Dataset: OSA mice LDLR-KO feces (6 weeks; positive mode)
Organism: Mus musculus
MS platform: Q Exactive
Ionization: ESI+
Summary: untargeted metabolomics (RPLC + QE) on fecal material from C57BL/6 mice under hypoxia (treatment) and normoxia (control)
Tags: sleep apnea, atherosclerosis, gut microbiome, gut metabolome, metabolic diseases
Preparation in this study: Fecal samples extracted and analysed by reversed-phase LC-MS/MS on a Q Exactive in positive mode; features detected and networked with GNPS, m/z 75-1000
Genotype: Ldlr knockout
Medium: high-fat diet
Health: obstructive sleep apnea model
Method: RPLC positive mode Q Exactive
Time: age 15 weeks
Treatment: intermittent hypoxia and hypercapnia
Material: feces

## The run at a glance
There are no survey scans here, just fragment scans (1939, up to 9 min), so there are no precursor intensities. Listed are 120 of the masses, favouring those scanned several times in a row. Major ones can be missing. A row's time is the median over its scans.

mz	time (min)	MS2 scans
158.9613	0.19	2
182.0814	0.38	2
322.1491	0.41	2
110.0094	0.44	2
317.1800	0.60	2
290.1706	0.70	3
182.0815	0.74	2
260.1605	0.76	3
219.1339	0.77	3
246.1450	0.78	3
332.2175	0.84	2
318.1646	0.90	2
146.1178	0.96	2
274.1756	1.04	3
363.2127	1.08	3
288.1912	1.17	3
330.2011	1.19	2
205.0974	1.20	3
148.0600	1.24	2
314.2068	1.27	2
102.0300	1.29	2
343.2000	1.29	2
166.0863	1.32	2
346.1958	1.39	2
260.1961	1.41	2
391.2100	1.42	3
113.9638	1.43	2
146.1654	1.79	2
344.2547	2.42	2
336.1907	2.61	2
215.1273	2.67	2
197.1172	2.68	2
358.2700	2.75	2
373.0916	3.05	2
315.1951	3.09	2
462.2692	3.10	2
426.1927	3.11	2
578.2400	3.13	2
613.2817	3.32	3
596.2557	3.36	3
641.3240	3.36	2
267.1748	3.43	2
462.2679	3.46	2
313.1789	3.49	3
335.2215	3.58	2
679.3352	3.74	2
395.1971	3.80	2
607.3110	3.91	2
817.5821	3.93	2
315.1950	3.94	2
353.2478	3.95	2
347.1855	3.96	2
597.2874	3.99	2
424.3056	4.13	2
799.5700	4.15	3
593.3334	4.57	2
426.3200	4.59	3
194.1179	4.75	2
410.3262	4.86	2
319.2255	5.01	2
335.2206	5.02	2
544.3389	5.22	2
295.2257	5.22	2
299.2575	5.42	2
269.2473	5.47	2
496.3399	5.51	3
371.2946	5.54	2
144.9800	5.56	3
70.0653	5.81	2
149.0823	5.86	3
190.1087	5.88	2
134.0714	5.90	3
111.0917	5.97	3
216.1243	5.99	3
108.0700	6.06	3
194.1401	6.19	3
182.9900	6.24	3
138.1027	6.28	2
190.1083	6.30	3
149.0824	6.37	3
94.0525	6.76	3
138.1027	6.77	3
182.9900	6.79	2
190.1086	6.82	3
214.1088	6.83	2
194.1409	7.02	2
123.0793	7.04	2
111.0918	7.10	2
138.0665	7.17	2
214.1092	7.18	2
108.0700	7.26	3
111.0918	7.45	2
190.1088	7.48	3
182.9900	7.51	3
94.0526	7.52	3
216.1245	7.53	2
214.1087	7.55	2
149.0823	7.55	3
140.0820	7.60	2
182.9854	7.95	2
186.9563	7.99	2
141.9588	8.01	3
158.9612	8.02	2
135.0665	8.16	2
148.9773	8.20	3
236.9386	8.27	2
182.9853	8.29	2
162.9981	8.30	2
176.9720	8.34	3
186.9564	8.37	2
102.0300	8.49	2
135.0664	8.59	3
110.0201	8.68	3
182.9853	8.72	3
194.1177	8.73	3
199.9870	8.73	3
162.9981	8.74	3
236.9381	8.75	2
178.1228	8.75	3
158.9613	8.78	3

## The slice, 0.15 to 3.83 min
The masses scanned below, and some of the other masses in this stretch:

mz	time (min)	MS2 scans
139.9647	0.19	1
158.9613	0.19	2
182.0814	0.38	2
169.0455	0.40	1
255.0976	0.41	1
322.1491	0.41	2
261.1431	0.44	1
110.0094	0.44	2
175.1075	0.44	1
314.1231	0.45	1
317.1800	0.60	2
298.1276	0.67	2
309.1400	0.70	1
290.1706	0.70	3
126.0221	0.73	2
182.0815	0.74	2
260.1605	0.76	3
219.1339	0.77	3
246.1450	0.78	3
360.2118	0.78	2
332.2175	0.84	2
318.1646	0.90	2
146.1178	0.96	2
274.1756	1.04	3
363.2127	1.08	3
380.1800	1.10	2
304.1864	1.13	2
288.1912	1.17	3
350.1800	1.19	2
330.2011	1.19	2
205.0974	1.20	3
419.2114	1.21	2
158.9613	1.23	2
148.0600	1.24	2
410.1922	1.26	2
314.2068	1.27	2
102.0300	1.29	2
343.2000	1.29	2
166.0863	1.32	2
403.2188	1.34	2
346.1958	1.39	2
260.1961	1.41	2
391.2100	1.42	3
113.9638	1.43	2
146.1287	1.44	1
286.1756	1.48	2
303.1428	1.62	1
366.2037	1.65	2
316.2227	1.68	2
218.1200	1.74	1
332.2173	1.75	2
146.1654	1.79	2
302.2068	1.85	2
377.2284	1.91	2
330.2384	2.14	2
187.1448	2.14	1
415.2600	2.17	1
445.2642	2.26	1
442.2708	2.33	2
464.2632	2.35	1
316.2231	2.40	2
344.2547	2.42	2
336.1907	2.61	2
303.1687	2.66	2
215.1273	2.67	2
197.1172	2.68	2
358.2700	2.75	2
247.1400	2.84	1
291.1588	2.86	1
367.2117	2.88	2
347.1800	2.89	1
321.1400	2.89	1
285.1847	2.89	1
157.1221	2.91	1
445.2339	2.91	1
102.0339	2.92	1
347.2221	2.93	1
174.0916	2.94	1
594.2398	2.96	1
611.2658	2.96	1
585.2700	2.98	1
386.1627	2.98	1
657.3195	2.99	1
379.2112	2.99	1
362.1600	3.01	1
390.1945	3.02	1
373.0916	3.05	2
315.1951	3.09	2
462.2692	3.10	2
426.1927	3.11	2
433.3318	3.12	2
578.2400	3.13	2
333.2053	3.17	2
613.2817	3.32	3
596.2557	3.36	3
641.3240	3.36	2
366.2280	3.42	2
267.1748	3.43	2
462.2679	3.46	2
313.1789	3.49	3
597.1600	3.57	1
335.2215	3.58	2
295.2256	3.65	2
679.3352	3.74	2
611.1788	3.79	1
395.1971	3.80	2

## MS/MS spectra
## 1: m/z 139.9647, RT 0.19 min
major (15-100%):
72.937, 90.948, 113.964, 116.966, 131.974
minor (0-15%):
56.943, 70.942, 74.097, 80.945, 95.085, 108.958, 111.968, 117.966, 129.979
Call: Reads as inorganic or metal-containing ion. Estimated probability 0.80.

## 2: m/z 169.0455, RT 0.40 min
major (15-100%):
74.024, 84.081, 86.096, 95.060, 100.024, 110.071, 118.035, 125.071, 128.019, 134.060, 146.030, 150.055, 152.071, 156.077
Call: No annotation.

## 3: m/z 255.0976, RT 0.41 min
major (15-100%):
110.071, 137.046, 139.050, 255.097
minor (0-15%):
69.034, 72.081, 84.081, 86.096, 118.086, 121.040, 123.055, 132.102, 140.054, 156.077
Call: Ion formula C11H15N2O5+; adduct and structure open. Estimated probability 0.97.
Assigned peaks:
69.034 C4H5O+ (C7H10N2O4 lost)
72.081 C4H10N+ (C7H5NO5 lost)
84.081 C5H10N+ (C6H5NO5 lost)
86.096 C5H12N+ (C6H3NO5 lost)
118.086 C5H12NO2+ (C6H3NO3 lost)
121.040 C6H5N2O+ (C5H10O4 lost)
123.055 C6H7N2O+ (C5H8O4 lost)
139.050 C6H7N2O2+ (C5H8O3 lost)
255.097 C11H15N2O5+ precursor

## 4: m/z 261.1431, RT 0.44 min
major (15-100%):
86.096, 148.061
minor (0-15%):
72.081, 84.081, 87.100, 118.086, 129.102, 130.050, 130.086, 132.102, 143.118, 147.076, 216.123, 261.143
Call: Level 2: Leu-Glu | C11H20N2O5 | [M+H]+ | CC(C)CC(N)C(=O)NC(CCC(=O)O)C(=O)O Isomers are not excluded.
Assigned peaks:
72.081 C4H10N+ (C7H11NO5 lost)
84.081 C5H10N+ (C6H11NO5 lost)
86.096 C5H12N+ (C6H9NO5 lost)
118.086 C5H12NO2+ (C6H9NO3 lost)
129.102 C6H13N2O+ (C5H8O4 lost)
130.050 C5H8NO3+ (C6H13NO2 lost)
130.086 C6H12NO2+ (C5H9NO3 lost)
143.118 C7H15N2O+ (C4H6O4 lost)
147.076 C5H11N2O3+ (C6H10O2 lost)
148.061 C5H10NO4+ (C6H11NO lost)
261.143 C11H21N2O5+ precursor

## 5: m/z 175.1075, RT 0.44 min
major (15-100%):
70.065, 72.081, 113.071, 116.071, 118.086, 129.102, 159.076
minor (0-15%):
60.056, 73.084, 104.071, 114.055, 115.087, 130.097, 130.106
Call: Level 3: C7H14N2O3 | [M+H]+ | Gly-Val or isomer | CC(C)C(NC(=O)CN)C(=O)O.
Assigned peaks:
70.065 C4H8N+ (C3H7NO3 lost)
72.081 C4H10N+ (C3H5NO3 lost)
104.071 C4H10NO2+ (C3H5NO lost)
113.071 C5H9N2O+ (C2H6O2 lost)
114.055 C5H8NO2+ (C2H7NO lost)
115.087 C5H11N2O+ (C2H4O2 lost)
116.071 C5H10NO2+ (C2H5NO lost)
118.086 C5H12NO2+ (C2H3NO lost)
129.102 C6H13N2O+ (CH2O2 lost)
159.076 C6H11N2O3+ (CH4 lost)

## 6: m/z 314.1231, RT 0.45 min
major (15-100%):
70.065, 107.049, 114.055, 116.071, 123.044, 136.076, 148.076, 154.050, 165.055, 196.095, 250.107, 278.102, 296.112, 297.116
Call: Ion C14H20NO7+, likely [M+H]+ of C14H19NO7; structure open. Estimated probability 0.98. Class: Carboxylic acids and derivatives.
Assigned peaks:
70.065 C4H8N+
107.049 C7H7O+
114.055 C5H8NO2+
116.071 C5H10NO2+ (C9H10O5 lost)
123.044 C7H7O2+ (C7H13NO5 lost)
136.076 C8H10NO+ (C6H10O6 lost)
148.076 C9H10NO+ (C5H10O6 lost)
154.050 C7H8NO3+ (C7H12O4 lost)
165.055 C9H9O3+ (C5H11NO4 lost)
250.107 C13H16NO4+ (CH2O2 + H2O lost)
278.102 C14H16NO5+ (2 H2O lost)
296.112 C14H18NO6+ (H2O lost)
Possible structures for C14H19NO7 [M+H]+ (probability):
O=C(O)C(Cc1ccc(O)cc1)NCC1(O)OCC(O)C1O (in silico) 13%
O=C(O)C(Cc1ccc(O)cc1)NCC(=O)C(O)C(O)CO (in silico) 6%
something else 81%

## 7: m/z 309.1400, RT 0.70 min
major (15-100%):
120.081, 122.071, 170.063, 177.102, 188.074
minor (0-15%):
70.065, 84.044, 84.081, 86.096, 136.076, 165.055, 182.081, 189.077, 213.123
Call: Tentatively Cc1ncc(C[n+]2c(CCO)sc(CCO)c2C)c(N)n1 (C14H21N4O2S, [M]+). Estimated probability 0.54. Class: Diazines.
Assigned peaks:
70.065 C4H8N+
84.044 C4H6NO+
84.081 C5H10N+
86.096 C5H12N+
120.081 C8H10N+ (C6H11N3O2S lost)
122.071 C6H8N3+ (C8H13NO2S lost)
136.076 C8H10NO+ (C6H11N3OS lost)
170.063 C8H12NOS+ (C6H9N3O lost)
177.102 C10H13N2O+ (C4H8N2OS lost)
188.074 C8H14NO2S+ (C6H7N3 lost)
Possible structures for C14H21N4O2S [M]+ (probability):
Cc1ncc(C[n+]2c(CCO)sc(CCO)c2C)c(N)n1 54%
Cc1ncc(C[n+]2c(C(C)O)sc(CCO)c2C)c(N)n1 3%
something else 43%

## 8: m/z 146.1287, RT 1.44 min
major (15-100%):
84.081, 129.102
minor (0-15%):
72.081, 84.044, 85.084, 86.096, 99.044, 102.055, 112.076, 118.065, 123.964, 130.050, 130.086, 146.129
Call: Ion formula probably C6H16N3O+. The call may need more than this one scan. Estimated probability 0.84.
Assigned peaks:
72.081 C4H10N+ (C2H6N2O lost)
84.081 C5H10N+ (CH6N2O lost)
86.096 C5H12N+ (CH4N2O lost)
129.102 C6H13N2O+ (NH3 lost)
146.129 C6H16N3O+ precursor
Possible structures for C6H15N3O [M+H]+ (probability):
Lysinamide, NCCCCC(N)C(N)=O 46%
something else 54%

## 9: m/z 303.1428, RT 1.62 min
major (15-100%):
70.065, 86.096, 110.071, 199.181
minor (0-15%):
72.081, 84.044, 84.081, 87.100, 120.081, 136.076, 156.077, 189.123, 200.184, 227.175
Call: Low-mass fragments fit 120.081 C8H10N+, 86.096 C5H12N+, 84.081 C5H10N+, 84.044 C4H6NO+, 72.081 C4H10N+, 70.065 C4H8N+.

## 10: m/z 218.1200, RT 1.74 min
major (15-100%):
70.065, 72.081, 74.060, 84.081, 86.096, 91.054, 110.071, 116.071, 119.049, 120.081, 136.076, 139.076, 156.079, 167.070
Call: Low-mass fragments fit 116.071 C5H10NO2+, 86.096 C5H12N+, 84.081 C5H10N+, 74.060 C3H8NO+, 72.081 C4H10N+, 70.065 C4H8N+. Formula candidates: C10H20NO2S+, score 0.40.

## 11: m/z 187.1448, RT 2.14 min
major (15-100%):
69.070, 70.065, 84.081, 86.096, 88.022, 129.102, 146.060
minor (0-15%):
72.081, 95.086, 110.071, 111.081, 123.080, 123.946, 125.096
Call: Ion C9H19N2O2+, likely [M+H]+ of C9H18N2O2; structure open. A better scan would help confirm this. Estimated probability 0.71.
Assigned peaks:
69.070 C5H9+ (C4H10N2O2 lost)
70.065 C4H8N+ (C5H11NO2 lost)
72.081 C4H10N+ (C5H9NO2 lost)
84.081 C5H10N+ (C4H9NO2 lost)
86.096 C5H12N+ (C4H7NO2 lost)
95.086 C7H11+ (C2H8N2O2 lost)
111.081 C7H11O+ (C2H8N2O lost)
123.080 C8H11O+
125.096 C8H13O+ (CH6N2O lost)
129.102 C6H13N2O+ (C3H6O lost)

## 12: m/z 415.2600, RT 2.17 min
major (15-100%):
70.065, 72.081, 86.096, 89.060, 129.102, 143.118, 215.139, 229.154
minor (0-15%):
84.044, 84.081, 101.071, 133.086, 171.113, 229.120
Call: Low-mass fragments fit 101.071 C4H9N2O+, 89.060 C4H9O2+, 86.096 C5H12N+, 84.081 C5H10N+, 84.044 C4H6NO+, 72.081 C4H10N+, 70.065 C4H8N+.

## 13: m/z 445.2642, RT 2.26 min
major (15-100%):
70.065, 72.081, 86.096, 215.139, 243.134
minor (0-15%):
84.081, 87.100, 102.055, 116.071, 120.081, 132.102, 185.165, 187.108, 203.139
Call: Ion C20H37N4O7+, likely [M+H]+ of C20H36N4O7; structure open. A better scan would help confirm this. Estimated probability 0.79.
Assigned peaks:
70.065 C4H8N+
72.081 C4H10N+
84.081 C5H10N+
86.096 C5H12N+
102.055 C4H8NO2+
116.071 C5H10NO2+
120.081 C8H10N+
132.102 C6H14NO2+
185.165 C10H21N2O+
187.108 C8H15N2O3+
203.139 C9H19N2O3+
215.139 C10H19N2O3+
243.134 C11H19N2O4+

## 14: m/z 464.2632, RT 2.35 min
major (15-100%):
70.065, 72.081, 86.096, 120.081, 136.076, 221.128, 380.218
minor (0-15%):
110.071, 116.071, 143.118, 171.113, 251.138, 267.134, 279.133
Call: Low-mass fragments fit 120.081 C8H10N+, 116.071 C5H10NO2+, 86.096 C5H12N+, 72.081 C4H10N+, 70.065 C4H8N+.

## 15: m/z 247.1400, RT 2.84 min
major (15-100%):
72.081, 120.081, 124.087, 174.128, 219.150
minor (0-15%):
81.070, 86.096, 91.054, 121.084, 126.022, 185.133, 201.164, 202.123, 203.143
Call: Low-mass fragments fit 174.128 C12H16N+, 120.081 C8H10N+, 91.054 C7H7+, 86.096 C5H12N+, 81.070 C6H9+, 72.081 C4H10N+.

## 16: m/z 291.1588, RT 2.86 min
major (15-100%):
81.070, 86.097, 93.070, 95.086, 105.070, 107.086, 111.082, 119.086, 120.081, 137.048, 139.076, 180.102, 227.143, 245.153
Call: Losses from the precursor: CH2O2 to 245.153, CH2O2 + H2O to 227.143. Low-mass fragments fit 120.081 C8H10N+, 119.086 C9H11+, 107.086 C8H11+, 105.070 C8H9+, 95.086 C7H11+, 93.070 C7H9+, 86.097 C5H12N+, 81.070 C6H9+.

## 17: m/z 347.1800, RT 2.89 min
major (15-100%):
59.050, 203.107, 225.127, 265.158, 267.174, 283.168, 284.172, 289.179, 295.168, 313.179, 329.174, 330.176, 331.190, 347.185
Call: Low-mass fragments fit 59.050 C3H7O+.

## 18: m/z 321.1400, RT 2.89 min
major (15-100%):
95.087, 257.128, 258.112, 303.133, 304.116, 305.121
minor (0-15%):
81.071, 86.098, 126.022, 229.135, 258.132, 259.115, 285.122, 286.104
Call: Unassigned.

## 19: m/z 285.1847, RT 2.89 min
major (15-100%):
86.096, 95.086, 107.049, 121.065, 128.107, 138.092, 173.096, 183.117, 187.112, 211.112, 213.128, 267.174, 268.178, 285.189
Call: Losses from the precursor: H2O to 267.174. Low-mass fragments fit 95.086 C7H11+, 86.096 C5H12N+.

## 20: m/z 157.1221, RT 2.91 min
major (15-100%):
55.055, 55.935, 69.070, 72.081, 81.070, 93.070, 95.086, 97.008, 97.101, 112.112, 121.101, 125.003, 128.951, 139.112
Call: Losses from the precursor: H2O to 139.112, 2 H2O to 121.101, C2H4O2 to 97.101. Low-mass fragments fit 112.112 C7H14N+, 97.101 C7H13+, 95.086 C7H11+, 81.070 C6H9+, 69.070 C5H9+, 55.055 C4H7+.

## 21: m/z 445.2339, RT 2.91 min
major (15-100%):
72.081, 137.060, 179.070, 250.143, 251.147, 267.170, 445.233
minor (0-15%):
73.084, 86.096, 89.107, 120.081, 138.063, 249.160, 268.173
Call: Tentatively JBIR-94, COc1cc(CCC(=O)NCCCCNC(=O)CCc2ccc(O)c(OC)c2)ccc1O (C24H32N2O6, [M+H]+). Estimated probability 0.70. Class: Phenols.
Assigned peaks:
72.081 C4H10N+
86.096 C5H12N+
137.060 C8H9O2+
179.070 C10H11O3+
249.160 C14H21N2O2+ (C10H12O4 lost)
250.143 C14H20NO3+ (C10H13NO3 lost)
267.170 C14H23N2O3+ (C10H10O3 lost)
445.233 C24H33N2O6+ precursor
Possible structures for C24H32N2O6 [M+H]+ (probability):
JBIR-94, COc1cc(CCC(=O)NCCCCNC(=O)CCc2ccc(O)c(OC)c2)ccc1O 70%
something else 30%

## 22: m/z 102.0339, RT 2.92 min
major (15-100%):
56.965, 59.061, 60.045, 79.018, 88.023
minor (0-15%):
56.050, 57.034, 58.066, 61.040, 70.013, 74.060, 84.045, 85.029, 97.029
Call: Unknown.

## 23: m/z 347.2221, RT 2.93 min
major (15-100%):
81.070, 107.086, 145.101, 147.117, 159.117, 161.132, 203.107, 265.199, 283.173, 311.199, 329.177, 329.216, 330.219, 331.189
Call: Ion C21H31O4+, likely [M+H]+ of C21H30O4; structure open. Estimated probability 0.82.
Assigned peaks:
81.070 C6H9+
107.086 C8H11+
145.101 C11H13+
147.117 C11H15+
159.117 C12H15+ (C9H16O4 lost)
161.132 C12H17+ (C9H14O4 lost)
203.107 C13H15O2+ (C8H16O2 lost)
311.199 C21H27O2+ (2 H2O lost)
331.189 C20H27O4+ (CH4 lost)

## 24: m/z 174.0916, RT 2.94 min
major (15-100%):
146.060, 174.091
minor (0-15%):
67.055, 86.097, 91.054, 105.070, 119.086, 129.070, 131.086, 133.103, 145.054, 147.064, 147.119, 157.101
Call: Ion C11H12NO+, likely [M+H]+ of C11H11NO; structure open. Estimated probability 0.85.
Assigned peaks:
91.054 C7H7+ (C4H5NO lost)
105.070 C8H9+ (C3H3NO lost)
119.086 C9H11+ (C2HNO lost)
129.070 C10H9+ (CH3NO lost)
131.086 C10H11+ (HNCO lost)
146.060 C9H8NO+ (C2H4 lost)
174.091 C11H12NO+ precursor

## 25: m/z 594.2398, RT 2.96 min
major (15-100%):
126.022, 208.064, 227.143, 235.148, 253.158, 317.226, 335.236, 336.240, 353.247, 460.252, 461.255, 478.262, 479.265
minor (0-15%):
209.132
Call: Ion C26H44NO10S2+, likely [M+H]+ of C26H43NO10S2; structure open. Estimated probability 0.75. Class: Steroids and steroid derivatives.
Assigned peaks:
126.022 C2H8NO3S+
208.064 C7H14NO4S+
209.132 C16H17+
227.143 C16H19O+
235.148 C18H19+
253.158 C18H21O+
317.226 C24H29+
335.236 C24H31O+
353.247 C24H33O2+
460.252 C22H38NO9+ (C4H6OS2 lost)
478.262 C22H40NO10+ (C4H4S2 lost)

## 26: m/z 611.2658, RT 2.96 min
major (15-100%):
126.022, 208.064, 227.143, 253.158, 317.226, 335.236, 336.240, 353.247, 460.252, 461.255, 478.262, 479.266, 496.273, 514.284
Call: Appears at about the same time as scan 25, and together they fit one molecule, C26H43NO10S2, as [M+H]+ there and [M+NH4]+ here. That would make the ion C26H47N2O10S2+.
Assigned peaks:
126.022 C2H8NO3S+
208.064 C7H14NO4S+
227.143 C16H19O+
460.252 C22H38NO9+ (C4H9NOS2 lost)
478.262 C22H40NO10+ (C4H7NS2 lost)
514.284 C26H44NO7S+ (H3NO3S lost)

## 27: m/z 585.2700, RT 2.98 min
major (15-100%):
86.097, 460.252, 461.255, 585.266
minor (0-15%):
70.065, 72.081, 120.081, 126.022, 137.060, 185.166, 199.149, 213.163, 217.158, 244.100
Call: Low-mass fragments fit 120.081 C8H10N+, 86.097 C5H12N+, 72.081 C4H10N+, 70.065 C4H8N+.

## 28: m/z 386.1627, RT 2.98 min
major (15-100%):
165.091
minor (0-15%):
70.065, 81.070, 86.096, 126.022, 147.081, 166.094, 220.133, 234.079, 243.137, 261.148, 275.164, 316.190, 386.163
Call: Tentatively alpha-CEHC taurine, Cc1c(C)c2c(c(C)c1O)CCC(C)(CCC(=O)NCCS(=O)(=O)O)O2 (C18H27NO6S, [M+H]+). Estimated probability 0.68. Class: Benzopyrans.
Assigned peaks:
126.022 C2H8NO3S+
165.091 C10H13O2+
234.079 C9H16NO4S+ (C9H12O2 lost)
261.148 C16H21O3+ (C2H7NO3S lost)
386.163 C18H28NO6S+ precursor
Possible structures for C18H27NO6S [M+H]+ (probability):
alpha-CEHC taurine, Cc1c(C)c2c(c(C)c1O)CCC(C)(CCC(=O)NCCS(=O)(=O)O)O2 68%
something else 32%

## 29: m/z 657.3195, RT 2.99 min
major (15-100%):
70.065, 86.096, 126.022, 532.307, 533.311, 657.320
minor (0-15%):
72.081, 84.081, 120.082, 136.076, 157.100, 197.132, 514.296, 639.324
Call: Low-mass fragments fit 136.076 C8H10NO+, 86.096 C5H12N+, 84.081 C5H10N+, 72.081 C4H10N+, 70.065 C4H8N+.

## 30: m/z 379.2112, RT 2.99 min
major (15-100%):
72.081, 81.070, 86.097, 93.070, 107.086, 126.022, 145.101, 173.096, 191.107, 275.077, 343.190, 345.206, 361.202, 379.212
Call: Losses from the precursor: H2O to 361.202, 2 H2O to 343.190. Low-mass fragments fit 145.101 C11H13+, 107.086 C8H11+, 93.070 C7H9+, 86.097 C5H12N+, 81.070 C6H9+, 72.081 C4H10N+.

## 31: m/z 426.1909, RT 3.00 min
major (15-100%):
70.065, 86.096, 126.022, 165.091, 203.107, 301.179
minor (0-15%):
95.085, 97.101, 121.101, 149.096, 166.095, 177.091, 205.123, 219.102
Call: Ion formula probably C21H32NO6S+. Estimated probability 0.72.
Assigned peaks:
70.065 C4H8N+
86.096 C5H12N+
95.085 C7H11+
97.101 C7H13+
121.101 C9H13+
126.022 C2H8NO3S+
149.096 C10H13O+
165.091 C10H13O2+
177.091 C11H13O2+
203.107 C13H15O2+
205.123 C13H17O2+
219.102 C13H15O3+
301.179 C19H25O3+ (C2H7NO3S lost)

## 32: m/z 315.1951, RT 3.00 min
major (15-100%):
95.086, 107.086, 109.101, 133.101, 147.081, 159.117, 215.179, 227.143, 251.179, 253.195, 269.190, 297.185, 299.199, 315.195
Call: Losses from the precursor: H2O to 297.185, CH2O2 to 269.190, CH2O2 + H2O to 251.179. Low-mass fragments fit 159.117 C12H15+, 133.101 C10H13+, 109.101 C8H13+, 107.086 C8H11+, 95.086 C7H11+.

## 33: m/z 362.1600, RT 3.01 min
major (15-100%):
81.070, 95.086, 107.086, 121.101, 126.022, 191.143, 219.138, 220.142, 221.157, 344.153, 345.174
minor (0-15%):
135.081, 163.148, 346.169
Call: Ion formula probably C16H28NO6S+. Estimated probability 0.55.
Assigned peaks:
81.070 C6H9+
95.086 C7H11+
107.086 C8H11+
121.101 C9H13+
126.022 C2H8NO3S+
135.081 C9H11O+
163.148 C12H19+ (C4H9NO6S lost)
191.143 C13H19O+ (C3H9NO5S lost)
219.138 C14H19O2+
221.157 C11H25O2S+ (C5H3NO4 lost)
344.153 C16H26NO5S+ (H2O lost)

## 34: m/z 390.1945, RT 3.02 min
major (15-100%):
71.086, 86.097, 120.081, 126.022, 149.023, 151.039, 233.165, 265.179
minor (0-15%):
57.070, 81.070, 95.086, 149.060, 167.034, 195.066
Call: Low-mass fragments fit 120.081 C8H10N+, 95.086 C7H11+, 86.097 C5H12N+, 81.070 C6H9+, 71.086 C5H11+, 57.070 C4H9+. Formula candidates: C18H32NO6S+, score 0.38.

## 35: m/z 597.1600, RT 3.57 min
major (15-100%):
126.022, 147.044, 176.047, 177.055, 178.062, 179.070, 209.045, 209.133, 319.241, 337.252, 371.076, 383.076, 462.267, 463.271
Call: Unknown.

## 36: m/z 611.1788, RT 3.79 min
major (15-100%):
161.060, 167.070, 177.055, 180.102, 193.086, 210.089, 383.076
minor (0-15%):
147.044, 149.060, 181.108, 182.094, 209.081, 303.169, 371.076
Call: Unknown.

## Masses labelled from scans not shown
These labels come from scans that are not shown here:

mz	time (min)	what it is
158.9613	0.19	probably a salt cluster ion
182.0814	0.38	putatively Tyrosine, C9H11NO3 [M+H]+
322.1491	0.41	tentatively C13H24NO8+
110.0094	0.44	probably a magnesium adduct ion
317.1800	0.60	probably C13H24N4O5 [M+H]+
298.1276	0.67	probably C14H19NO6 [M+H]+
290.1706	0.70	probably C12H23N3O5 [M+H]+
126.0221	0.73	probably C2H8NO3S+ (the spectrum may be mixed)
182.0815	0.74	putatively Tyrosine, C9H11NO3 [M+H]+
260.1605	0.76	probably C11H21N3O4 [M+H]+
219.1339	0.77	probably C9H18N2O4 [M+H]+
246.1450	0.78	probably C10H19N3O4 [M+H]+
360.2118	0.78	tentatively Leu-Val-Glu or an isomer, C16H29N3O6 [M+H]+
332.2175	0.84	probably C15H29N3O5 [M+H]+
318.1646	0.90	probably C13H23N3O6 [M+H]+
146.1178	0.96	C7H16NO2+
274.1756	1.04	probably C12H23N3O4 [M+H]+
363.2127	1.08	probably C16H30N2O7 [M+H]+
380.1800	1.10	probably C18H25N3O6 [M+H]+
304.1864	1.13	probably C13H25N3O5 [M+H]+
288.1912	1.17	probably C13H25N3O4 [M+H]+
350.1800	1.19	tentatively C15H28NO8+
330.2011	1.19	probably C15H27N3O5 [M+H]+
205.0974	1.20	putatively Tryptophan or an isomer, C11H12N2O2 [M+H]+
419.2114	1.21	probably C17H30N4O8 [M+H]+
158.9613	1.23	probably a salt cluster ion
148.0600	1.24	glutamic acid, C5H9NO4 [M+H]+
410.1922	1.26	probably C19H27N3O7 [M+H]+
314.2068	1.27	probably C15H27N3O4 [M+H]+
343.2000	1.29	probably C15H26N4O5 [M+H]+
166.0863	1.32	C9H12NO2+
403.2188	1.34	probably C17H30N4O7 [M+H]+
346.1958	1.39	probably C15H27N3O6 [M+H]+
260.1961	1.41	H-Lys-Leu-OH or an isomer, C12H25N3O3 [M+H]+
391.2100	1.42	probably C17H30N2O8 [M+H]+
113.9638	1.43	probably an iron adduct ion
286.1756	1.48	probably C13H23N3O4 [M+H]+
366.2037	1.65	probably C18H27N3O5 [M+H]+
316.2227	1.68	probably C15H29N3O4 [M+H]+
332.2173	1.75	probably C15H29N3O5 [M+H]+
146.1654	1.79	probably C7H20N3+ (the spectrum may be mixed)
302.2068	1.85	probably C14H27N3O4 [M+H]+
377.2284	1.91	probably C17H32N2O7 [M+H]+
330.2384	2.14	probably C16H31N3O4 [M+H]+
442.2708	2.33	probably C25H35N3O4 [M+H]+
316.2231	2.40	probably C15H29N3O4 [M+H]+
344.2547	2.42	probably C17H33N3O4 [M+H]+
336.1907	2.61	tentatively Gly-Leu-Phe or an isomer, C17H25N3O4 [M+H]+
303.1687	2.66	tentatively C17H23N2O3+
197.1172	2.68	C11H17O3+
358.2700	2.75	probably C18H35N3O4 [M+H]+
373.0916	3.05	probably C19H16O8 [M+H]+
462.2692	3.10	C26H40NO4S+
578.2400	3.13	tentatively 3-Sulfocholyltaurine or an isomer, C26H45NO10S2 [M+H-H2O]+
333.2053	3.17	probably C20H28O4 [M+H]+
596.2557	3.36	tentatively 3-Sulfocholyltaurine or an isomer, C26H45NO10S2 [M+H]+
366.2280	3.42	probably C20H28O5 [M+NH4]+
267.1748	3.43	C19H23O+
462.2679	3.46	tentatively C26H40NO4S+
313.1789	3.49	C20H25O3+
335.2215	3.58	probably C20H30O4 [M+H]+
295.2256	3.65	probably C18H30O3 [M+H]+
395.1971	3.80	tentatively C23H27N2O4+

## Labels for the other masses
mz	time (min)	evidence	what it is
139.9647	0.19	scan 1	probably an inorganic or metal-containing ion
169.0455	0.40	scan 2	no label
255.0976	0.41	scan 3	C11H15N2O5+
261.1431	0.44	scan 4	putatively Leu-Glu or an isomer, C11H20N2O5 [M+H]+
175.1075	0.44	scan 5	tentatively Gly-Val or an isomer, C7H14N2O3 [M+H]+
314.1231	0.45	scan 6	probably C14H19NO7 [M+H]+
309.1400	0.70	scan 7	tentatively Cc1ncc(C[n+]2c(CCO)sc(CCO)c2C)c(N)n1, C14H21N4O2S [M]+
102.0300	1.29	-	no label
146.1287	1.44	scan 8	tentatively C6H16N3O+
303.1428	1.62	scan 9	no label
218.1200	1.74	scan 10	no label
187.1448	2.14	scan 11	probably C9H18N2O2 [M+H]+
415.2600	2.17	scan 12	no label
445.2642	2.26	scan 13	probably C20H36N4O7 [M+H]+
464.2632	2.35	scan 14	no label
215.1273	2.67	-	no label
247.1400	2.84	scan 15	no label
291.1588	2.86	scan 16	no label
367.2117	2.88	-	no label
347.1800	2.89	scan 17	no label
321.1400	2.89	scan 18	no label
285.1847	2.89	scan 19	no label
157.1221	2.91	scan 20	no label
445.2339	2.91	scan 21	tentatively JBIR-94, C24H32N2O6 [M+H]+
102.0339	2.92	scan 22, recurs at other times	no label (perhaps background, or a peak's tail)
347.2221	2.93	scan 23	probably C21H30O4 [M+H]+
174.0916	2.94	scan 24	probably C11H11NO [M+H]+
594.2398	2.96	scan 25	probably C26H43NO10S2 [M+H]+
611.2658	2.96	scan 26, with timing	probably [M+NH4]+ of the molecule that gives 594.2398 (C26H43NO10S2)
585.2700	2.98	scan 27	no label
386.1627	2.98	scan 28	tentatively alpha-CEHC taurine, C18H27NO6S [M+H]+
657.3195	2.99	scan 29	no label
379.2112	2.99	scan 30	no label
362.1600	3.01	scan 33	tentatively C16H28NO6S+
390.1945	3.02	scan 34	no label
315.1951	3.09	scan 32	no label
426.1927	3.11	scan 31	tentatively C21H32NO6S+
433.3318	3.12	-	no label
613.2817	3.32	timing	probably [M+NH4]+ of the molecule that gives 596.2557 (tentatively 3-Sulfocholyltaurine or an isomer)
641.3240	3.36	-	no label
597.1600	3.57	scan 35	no label
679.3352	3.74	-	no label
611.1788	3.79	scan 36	no label

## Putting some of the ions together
- At 2.96 min, 2 masses probably come from one molecule, C26H43NO10S2: 594.2398 [M+H]+ and 611.2658 [M+NH4]+.
- At 3.36 min, 2 masses probably come from one molecule, tentatively 3-Sulfocholyltaurine or an isomer (C26H45NO10S2): 596.2557 [M+H]+ and 613.2817 [M+NH4]+.